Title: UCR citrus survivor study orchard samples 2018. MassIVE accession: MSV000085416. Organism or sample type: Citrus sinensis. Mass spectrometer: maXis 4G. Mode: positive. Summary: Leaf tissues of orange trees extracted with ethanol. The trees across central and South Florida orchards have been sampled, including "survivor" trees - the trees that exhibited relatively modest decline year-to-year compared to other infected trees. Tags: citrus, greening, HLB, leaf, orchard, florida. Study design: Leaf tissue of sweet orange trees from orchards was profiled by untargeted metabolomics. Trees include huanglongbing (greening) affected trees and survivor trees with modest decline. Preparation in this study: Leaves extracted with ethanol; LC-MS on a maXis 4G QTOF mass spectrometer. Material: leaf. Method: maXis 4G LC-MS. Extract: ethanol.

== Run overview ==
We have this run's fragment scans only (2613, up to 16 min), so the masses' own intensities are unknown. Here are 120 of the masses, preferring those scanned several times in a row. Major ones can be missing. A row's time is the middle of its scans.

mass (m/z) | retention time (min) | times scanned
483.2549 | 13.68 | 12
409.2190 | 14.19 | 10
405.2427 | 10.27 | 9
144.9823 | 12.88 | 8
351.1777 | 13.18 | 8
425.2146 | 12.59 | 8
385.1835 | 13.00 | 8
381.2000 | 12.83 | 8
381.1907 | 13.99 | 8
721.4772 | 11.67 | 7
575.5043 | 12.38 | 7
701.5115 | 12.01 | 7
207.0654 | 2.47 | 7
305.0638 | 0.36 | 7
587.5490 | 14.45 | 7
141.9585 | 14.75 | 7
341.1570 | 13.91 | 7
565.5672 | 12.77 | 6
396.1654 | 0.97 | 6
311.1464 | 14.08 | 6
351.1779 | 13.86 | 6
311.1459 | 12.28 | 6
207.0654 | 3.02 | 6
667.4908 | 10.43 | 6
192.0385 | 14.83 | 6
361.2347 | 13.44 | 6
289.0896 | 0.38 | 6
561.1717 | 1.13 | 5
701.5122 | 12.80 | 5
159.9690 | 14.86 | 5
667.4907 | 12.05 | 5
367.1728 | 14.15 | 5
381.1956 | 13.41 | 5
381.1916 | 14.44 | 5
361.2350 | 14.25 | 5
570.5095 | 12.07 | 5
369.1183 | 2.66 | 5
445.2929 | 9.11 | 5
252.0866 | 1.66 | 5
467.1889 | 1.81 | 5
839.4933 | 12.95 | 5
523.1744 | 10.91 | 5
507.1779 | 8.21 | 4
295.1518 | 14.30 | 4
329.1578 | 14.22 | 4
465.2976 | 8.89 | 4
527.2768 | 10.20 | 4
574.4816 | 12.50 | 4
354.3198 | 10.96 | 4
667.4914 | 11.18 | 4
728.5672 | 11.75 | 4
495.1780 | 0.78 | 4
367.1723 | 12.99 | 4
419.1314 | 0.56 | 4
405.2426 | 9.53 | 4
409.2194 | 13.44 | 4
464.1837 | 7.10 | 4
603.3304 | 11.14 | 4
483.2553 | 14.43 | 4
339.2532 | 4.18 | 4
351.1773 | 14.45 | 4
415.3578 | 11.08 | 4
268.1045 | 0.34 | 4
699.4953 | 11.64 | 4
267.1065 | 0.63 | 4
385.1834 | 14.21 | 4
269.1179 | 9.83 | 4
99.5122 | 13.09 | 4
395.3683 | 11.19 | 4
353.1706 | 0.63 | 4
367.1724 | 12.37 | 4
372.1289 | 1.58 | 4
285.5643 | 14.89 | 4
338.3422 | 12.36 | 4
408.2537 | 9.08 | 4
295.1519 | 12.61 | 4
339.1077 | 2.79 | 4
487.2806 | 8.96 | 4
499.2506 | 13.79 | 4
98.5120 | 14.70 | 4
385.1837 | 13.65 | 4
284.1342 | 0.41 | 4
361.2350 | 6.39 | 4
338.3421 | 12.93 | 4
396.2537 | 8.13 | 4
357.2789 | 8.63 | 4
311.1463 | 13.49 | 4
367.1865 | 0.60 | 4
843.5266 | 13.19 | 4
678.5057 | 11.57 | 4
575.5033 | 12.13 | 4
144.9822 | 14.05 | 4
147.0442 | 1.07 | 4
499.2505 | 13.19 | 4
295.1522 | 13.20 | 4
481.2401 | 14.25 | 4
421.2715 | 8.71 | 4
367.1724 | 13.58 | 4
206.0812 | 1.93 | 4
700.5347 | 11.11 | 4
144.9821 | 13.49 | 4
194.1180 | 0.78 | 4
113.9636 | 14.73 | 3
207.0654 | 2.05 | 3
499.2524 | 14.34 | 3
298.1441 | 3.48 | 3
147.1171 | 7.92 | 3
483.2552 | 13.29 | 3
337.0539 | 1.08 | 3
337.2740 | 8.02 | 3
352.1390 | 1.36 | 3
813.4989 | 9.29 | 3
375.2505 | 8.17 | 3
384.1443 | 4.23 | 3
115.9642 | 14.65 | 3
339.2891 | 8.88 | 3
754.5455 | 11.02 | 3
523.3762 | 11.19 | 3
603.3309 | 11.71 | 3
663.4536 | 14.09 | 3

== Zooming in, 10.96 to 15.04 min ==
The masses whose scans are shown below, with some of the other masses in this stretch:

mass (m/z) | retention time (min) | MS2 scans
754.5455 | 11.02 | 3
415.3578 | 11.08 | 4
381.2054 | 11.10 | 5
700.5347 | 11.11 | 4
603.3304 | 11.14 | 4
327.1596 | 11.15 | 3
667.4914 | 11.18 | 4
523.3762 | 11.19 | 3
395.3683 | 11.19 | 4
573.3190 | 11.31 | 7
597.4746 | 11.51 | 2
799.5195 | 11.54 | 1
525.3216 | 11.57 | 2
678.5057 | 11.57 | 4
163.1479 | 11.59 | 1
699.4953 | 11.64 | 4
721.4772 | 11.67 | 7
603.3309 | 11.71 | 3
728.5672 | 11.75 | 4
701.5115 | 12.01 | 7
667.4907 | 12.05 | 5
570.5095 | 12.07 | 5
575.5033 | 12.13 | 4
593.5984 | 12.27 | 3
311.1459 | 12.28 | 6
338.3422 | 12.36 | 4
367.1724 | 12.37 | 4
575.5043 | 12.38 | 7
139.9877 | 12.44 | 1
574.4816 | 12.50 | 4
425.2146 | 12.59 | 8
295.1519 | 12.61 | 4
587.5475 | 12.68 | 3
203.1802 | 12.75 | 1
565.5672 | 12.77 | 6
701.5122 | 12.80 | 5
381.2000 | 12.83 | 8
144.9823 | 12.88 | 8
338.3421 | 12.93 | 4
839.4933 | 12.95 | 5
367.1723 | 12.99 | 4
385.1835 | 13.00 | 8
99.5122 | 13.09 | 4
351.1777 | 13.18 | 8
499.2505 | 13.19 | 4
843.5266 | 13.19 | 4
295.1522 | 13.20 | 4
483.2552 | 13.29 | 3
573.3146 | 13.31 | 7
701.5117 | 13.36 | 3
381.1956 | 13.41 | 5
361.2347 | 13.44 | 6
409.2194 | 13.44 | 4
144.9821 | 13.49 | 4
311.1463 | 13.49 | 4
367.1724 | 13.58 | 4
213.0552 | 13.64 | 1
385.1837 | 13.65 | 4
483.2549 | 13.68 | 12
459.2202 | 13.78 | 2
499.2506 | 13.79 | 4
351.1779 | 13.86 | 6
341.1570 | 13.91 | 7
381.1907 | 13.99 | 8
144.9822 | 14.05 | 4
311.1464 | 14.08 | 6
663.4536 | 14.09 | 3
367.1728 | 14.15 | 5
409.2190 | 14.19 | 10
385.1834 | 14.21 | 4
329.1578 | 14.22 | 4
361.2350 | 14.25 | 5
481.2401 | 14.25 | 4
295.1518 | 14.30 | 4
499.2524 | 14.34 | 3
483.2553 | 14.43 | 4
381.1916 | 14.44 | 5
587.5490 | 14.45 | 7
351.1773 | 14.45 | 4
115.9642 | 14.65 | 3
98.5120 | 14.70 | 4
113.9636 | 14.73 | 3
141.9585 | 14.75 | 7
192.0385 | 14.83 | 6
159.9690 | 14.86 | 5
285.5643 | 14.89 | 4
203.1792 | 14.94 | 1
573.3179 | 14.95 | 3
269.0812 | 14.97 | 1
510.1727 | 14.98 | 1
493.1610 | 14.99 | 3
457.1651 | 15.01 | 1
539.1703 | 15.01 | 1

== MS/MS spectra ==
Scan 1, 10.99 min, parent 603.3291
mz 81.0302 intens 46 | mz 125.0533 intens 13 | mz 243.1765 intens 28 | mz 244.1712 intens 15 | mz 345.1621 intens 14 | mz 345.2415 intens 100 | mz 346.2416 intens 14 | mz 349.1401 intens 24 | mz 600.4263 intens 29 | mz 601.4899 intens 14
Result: No annotation.

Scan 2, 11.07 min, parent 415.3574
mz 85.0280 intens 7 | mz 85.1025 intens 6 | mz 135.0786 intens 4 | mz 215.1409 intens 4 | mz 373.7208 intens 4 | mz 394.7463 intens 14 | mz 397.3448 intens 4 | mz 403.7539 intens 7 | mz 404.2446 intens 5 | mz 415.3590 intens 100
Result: Ion formula probably C28H47O2+.

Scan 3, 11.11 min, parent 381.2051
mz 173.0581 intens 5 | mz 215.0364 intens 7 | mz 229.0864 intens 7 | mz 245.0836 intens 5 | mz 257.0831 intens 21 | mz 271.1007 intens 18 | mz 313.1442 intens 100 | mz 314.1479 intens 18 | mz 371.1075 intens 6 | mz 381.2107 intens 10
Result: Ion formula probably C22H30NaO4+. A better scan would help confirm this.

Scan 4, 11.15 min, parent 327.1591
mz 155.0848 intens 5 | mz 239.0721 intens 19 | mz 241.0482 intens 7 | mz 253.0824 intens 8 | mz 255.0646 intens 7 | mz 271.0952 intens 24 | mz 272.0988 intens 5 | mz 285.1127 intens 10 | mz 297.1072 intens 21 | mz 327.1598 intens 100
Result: Composition C20H23O4+; not identified further. A better scan would help confirm this.

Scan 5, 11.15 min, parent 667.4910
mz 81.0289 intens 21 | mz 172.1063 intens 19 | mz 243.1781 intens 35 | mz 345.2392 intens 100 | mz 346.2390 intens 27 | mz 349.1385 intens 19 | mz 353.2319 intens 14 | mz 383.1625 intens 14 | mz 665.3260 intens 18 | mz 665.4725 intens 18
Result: Ion formula probably C40H68NaO6+. A better scan would help confirm this.

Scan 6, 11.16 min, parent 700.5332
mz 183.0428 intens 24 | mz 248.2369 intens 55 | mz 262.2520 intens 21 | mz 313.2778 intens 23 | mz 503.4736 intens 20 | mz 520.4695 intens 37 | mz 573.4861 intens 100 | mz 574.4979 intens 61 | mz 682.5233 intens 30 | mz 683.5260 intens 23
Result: Tentatively the lipid HexCer 33:2;O3 (C39H73NO9, [M+H]+). (p = 0.58).
Assigned peaks:
  248.2369: C17H30N+
  262.2520: C18H32N+
  313.2778: C22H35N+•
  520.4695: C33H62NO3+ (loss of C6H12O6)
  573.4861: C37H65O4+
  574.4979: C37H66O4+•
  682.5233: C39H72NO8+ (loss of H2O)

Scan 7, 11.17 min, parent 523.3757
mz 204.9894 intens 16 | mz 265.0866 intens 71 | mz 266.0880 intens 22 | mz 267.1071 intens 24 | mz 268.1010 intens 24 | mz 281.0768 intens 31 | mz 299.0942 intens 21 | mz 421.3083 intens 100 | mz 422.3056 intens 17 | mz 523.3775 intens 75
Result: Ion formula probably C32H52NaO4+.

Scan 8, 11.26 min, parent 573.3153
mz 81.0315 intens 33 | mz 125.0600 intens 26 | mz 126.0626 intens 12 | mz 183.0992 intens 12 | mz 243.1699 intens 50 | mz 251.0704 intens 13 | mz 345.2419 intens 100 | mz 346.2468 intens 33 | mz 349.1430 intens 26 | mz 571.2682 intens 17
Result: By mass alone: 125.0600 C7H9O2+.

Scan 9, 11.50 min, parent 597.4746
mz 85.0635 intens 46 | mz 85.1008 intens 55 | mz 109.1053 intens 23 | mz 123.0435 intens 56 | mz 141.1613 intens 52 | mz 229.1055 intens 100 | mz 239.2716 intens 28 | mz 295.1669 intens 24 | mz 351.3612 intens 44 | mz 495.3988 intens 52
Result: By mass alone: 85.1008 C6H13+.

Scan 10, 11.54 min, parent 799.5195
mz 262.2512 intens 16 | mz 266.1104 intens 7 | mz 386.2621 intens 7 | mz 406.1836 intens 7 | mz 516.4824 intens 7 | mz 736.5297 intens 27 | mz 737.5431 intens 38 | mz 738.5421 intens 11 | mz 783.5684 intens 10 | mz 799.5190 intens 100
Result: No confident match or formula.

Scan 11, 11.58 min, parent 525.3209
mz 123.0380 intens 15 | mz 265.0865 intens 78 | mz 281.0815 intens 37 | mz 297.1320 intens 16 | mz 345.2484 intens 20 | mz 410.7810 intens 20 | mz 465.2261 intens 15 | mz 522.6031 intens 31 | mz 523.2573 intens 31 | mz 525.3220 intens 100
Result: Ion formula probably C32H45O6+. Much of the strong signal is not assigned to this ion.

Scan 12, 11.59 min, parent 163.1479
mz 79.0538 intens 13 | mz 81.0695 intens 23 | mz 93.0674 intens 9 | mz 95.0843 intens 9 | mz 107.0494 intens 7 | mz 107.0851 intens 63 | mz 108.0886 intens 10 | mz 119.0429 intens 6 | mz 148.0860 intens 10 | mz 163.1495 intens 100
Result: Ion formula probably C12H19+. A better scan would help confirm this. (p = 0.68).
Assigned peaks:
  79.0538: C6H7+ (loss of C6H12)
  81.0695: C6H9+ (loss of C6H10)
  107.0851: C8H11+ (loss of C4H8)
  163.1495: precursor

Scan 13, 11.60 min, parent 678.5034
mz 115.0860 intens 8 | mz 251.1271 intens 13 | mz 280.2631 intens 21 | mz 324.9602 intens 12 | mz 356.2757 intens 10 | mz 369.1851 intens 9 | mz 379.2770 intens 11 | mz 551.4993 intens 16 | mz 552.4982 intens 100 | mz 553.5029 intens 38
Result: Ion formula probably C36H73NO8P+. A better scan would help confirm this. (p = 0.63).
Assigned peaks:
  251.1271: C14H19O4+
  280.2631: C18H34NO+
  552.4982: C34H66NO4+ (loss of C2H7O4P)

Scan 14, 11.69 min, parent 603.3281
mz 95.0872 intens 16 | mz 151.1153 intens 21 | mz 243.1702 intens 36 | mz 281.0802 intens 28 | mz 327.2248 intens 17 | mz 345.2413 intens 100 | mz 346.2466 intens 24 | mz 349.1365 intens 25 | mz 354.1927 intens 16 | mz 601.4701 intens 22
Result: Unknown.

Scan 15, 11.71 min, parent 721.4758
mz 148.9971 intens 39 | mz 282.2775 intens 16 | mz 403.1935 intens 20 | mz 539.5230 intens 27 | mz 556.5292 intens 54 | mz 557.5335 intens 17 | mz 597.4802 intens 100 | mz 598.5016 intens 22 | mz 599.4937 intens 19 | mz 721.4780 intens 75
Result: Ion formula probably C39H71NaO8P+. A better scan would help confirm this.

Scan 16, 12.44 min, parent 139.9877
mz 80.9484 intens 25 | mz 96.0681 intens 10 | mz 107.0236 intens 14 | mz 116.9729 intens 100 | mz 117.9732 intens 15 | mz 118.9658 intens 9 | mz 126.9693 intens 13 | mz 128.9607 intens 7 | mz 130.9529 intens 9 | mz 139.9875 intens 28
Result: Likely inorganic or metal-containing ion. A better scan would help confirm this. (p = 0.70)

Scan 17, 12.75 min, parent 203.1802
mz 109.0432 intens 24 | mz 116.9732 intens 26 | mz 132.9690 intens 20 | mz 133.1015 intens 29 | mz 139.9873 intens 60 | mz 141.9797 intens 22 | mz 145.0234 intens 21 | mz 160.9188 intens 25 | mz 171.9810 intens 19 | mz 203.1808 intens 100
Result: Ion formula probably C15H23+. A better scan would help confirm this. Much of the strong signal is not assigned to this ion.

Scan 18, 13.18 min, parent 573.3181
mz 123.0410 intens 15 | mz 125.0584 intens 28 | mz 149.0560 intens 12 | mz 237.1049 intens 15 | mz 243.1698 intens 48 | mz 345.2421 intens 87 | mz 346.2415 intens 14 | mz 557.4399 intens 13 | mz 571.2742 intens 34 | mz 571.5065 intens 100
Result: No confident match or formula.

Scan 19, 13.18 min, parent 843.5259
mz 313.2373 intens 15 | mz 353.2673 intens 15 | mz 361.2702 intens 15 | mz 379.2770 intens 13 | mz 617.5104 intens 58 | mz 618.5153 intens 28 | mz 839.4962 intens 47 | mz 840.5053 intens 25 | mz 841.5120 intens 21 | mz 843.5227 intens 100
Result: Ion formula probably C46H76NaO12+. A better scan would help confirm this.

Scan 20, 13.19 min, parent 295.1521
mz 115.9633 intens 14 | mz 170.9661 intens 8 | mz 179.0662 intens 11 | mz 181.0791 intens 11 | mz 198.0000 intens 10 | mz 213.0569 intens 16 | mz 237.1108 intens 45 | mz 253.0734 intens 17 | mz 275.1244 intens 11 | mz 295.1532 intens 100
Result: Ion formula probably C14H24NaO5+.

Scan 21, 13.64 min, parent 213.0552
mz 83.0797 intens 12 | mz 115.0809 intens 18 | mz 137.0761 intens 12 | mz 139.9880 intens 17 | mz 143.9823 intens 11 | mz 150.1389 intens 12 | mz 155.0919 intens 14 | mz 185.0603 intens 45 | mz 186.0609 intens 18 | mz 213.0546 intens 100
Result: Ion formula probably C13H9O3+. A better scan would help confirm this.

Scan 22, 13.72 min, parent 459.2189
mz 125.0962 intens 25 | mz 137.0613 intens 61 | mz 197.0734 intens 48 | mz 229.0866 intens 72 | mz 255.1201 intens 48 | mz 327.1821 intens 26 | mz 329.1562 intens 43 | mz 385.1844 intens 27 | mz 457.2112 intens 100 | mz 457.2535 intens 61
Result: By mass alone: 125.0962 C8H13O+.

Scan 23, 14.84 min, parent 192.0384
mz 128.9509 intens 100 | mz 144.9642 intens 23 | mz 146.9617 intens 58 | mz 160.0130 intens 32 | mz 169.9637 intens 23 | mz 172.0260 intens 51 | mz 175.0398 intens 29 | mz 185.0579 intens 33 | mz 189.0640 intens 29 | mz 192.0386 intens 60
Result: Neutral losses: CH4O to 160.0130.

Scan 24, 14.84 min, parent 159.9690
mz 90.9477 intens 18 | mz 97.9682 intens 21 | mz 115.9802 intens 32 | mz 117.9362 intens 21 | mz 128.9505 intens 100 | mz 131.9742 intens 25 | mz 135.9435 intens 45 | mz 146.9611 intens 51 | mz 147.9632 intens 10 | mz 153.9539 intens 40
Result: Likely inorganic or metal-containing ion. (p = 0.80)

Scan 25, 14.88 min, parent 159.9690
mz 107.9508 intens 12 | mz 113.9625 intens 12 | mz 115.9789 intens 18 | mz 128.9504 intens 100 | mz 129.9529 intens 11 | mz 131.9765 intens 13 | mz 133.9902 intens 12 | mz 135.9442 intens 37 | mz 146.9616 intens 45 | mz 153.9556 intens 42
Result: Likely inorganic or metal-containing ion. (p = 0.80)

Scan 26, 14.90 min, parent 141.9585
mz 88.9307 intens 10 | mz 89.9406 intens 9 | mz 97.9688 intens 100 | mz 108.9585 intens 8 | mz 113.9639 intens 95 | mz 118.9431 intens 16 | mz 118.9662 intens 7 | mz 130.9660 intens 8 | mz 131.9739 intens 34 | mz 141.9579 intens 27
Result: Likely inorganic or metal-containing ion. (p = 0.80)

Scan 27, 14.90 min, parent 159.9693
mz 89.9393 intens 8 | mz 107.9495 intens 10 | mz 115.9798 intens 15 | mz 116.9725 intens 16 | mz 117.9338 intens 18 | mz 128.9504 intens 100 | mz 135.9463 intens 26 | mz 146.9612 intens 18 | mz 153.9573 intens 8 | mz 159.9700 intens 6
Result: Likely inorganic or metal-containing ion. (p = 0.80)

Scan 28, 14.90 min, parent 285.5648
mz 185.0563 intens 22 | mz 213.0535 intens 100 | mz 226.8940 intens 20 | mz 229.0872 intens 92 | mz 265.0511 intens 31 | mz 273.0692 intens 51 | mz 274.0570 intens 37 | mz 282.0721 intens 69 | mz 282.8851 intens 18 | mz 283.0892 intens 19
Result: Unknown.

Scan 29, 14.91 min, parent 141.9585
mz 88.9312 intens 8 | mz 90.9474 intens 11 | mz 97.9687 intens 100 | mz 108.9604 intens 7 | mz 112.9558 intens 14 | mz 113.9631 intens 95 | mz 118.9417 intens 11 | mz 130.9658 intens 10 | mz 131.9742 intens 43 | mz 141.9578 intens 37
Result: Likely inorganic or metal-containing ion. (p = 0.80)

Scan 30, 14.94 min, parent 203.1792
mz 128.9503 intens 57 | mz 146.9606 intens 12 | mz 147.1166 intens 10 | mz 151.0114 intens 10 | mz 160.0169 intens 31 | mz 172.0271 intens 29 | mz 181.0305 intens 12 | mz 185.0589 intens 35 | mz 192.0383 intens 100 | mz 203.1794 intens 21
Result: Ion formula probably C15H23+. Another ion of the same compound would help confirm this. Much of the strong signal is not assigned to this ion.

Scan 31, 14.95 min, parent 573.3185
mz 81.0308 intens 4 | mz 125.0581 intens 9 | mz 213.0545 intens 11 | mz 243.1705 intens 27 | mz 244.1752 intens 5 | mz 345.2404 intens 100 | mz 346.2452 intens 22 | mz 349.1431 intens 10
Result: Ion formula probably C34H46NaO6+. (p = 0.57).
Assigned peaks:
  81.0308: C3H6NaO+
  125.0581: C5H10NaO2+
  213.0545: C13H9O3+
  243.1705: C15H24NaO+
  349.1431: C22H21O4+

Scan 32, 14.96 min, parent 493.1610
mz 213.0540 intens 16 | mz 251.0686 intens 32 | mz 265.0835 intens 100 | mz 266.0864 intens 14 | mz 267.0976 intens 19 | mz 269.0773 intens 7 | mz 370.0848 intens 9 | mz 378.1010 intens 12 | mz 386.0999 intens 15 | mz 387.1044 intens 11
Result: Ion formula probably C29H26NaO6+. (p = 0.69).
Assigned peaks:
  213.0540: C13H9O3+
  251.0686: C14H12NaO3+
  265.0835: C15H14NaO3+
  267.0976: C15H16NaO3+
  269.0773: C14H14NaO4+

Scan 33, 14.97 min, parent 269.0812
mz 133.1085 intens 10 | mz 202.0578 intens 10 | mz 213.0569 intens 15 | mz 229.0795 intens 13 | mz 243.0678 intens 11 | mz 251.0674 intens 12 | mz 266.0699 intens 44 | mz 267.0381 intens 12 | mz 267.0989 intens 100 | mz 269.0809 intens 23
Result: Ion formula probably C16H13O4+. Much of the strong signal is not assigned to this ion.

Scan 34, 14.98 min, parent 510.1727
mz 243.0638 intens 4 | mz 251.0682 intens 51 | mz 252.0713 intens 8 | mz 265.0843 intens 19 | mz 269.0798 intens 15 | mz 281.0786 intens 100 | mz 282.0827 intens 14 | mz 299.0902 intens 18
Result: Ranked ion formulas (unconfirmed): C22H28N3O11+ 0.18.

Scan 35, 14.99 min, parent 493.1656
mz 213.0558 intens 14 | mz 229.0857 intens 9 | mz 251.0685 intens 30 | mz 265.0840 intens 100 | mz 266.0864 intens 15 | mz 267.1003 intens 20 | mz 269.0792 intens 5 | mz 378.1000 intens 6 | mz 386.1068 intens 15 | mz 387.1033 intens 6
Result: C29H26NaO6+; most likely C29H26O6 as [M+Na]+. No structure assigned. (p = 0.78).
Assigned peaks:
  229.0857: C14H13O3+
  251.0685: C14H12NaO3+
  265.0840: C15H14NaO3+
  387.1033: C27H15O3+

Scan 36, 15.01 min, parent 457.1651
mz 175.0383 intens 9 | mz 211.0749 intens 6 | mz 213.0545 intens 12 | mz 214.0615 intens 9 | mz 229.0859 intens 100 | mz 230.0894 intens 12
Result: Ion formula probably C28H25O6+. Another ion of the same compound would help confirm this. (p = 0.85).
Assigned peaks:
  175.0383: C10H7O3+
  211.0749: C14H11O2+
  213.0545: C13H9O3+
  229.0859: C14H13O3+

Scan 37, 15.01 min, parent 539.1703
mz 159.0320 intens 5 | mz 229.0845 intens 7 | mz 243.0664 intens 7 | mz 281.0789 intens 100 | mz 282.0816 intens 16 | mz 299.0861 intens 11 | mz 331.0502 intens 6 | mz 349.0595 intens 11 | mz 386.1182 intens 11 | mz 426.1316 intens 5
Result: Composition C30H28NaO8+; not identified further. A better scan would help confirm this. (p = 0.94).
Assigned peaks:
  243.0664: C14H11O4+
  281.0789: C15H14NaO4+

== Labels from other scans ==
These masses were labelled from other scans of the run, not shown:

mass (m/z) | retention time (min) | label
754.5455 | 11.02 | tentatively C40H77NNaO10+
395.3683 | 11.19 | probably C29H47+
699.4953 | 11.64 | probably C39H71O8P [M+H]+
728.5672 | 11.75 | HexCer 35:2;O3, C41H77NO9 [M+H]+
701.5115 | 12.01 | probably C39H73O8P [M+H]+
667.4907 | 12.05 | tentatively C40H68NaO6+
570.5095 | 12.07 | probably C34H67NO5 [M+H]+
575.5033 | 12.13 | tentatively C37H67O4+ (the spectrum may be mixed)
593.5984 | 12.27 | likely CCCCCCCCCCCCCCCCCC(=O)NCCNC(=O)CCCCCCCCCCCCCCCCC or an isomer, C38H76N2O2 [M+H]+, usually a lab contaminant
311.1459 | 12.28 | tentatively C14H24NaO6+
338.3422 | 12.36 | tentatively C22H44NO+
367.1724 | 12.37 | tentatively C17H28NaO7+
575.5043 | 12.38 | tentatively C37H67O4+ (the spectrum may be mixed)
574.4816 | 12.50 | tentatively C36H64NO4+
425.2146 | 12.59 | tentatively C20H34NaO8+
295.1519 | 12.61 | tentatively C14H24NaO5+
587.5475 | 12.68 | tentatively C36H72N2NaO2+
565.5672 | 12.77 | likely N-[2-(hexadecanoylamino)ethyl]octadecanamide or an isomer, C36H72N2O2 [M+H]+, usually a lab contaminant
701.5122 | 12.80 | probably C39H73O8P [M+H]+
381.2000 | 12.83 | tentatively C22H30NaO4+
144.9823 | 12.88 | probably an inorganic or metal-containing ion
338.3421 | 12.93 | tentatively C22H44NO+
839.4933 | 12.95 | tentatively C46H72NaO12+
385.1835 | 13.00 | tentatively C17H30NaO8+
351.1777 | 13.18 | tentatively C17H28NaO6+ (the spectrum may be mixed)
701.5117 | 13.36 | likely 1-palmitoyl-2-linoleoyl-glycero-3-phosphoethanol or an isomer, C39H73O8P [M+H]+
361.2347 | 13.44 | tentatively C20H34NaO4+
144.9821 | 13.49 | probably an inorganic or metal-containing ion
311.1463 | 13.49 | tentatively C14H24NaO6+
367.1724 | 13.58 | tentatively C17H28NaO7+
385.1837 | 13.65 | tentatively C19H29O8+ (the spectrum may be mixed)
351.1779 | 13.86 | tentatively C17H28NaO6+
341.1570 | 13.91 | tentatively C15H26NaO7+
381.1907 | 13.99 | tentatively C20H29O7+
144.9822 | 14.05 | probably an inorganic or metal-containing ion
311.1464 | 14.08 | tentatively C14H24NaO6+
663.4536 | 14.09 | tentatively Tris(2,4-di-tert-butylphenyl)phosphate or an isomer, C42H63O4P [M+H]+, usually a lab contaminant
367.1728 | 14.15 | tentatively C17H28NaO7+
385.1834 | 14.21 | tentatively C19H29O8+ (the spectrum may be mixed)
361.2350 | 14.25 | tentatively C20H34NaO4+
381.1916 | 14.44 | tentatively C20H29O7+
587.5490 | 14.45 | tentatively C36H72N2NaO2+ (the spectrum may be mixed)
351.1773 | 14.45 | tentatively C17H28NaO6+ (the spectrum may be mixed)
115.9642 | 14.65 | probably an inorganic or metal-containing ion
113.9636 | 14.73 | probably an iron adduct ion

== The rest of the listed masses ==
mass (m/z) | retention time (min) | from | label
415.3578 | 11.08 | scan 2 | tentatively C28H47O2+
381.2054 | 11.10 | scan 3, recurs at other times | tentatively C22H30NaO4+ (perhaps background, or a peak's tail)
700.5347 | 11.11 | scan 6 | tentatively HexCer 33:2;O3, C39H73NO9 [M+H]+
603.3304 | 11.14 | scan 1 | no label
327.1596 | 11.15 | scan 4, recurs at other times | probably C20H23O4+ (perhaps background, or a peak's tail)
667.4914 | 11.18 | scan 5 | tentatively C40H68NaO6+
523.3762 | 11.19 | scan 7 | tentatively C32H52NaO4+
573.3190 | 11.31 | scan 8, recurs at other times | no label (perhaps background, or a peak's tail)
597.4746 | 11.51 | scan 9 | no label
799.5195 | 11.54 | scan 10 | no label
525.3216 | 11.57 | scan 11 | tentatively C32H45O6+ (the spectrum may be mixed)
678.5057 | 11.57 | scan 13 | tentatively C36H73NO8P+
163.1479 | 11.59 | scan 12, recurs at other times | tentatively C12H19+ (perhaps background, or a peak's tail)
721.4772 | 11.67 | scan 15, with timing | probably [M+Na]+ of the molecule that gives 699.4953 (C39H71O8P)
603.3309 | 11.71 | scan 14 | no label
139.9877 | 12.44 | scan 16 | probably an inorganic or metal-containing ion
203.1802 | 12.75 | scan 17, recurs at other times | tentatively C15H23+ (the spectrum may be mixed) (perhaps background, or a peak's tail)
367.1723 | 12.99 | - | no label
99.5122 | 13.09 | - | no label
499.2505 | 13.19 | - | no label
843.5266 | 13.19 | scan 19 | tentatively C46H76NaO12+
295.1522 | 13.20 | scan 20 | tentatively C14H24NaO5+
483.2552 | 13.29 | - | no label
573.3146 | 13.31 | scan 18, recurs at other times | no label (perhaps background, or a peak's tail)
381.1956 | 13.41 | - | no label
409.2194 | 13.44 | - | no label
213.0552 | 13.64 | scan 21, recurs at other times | tentatively C13H9O3+ (perhaps background, or a peak's tail)
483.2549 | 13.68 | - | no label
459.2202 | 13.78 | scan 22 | no label
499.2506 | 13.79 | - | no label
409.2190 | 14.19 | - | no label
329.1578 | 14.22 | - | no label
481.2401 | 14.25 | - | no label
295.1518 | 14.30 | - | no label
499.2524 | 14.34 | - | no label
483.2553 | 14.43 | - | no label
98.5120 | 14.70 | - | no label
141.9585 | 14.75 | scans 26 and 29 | probably an inorganic or metal-containing ion
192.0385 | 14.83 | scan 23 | no label
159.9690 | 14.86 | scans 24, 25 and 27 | probably an inorganic or metal-containing ion
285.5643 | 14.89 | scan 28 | no label
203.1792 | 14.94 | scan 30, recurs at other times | tentatively C15H23+ (the spectrum may be mixed) (perhaps background, or a peak's tail)
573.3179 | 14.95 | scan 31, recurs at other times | tentatively C34H46NaO6+ (perhaps background, or a peak's tail)
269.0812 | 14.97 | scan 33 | tentatively C16H13O4+ (the spectrum may be mixed)
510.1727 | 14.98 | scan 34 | no label
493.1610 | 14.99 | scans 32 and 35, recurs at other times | probably C29H26O6 [M+Na]+ (perhaps background, or a peak's tail)
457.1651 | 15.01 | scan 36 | tentatively C28H25O6+
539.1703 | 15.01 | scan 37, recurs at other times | probably C30H28NaO8+ (perhaps background, or a peak's tail)

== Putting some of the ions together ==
- At 11.64 min, 2 masses probably come from one molecule, C39H71O8P: 699.4953 [M+H]+ and 721.4772 [M+Na]+.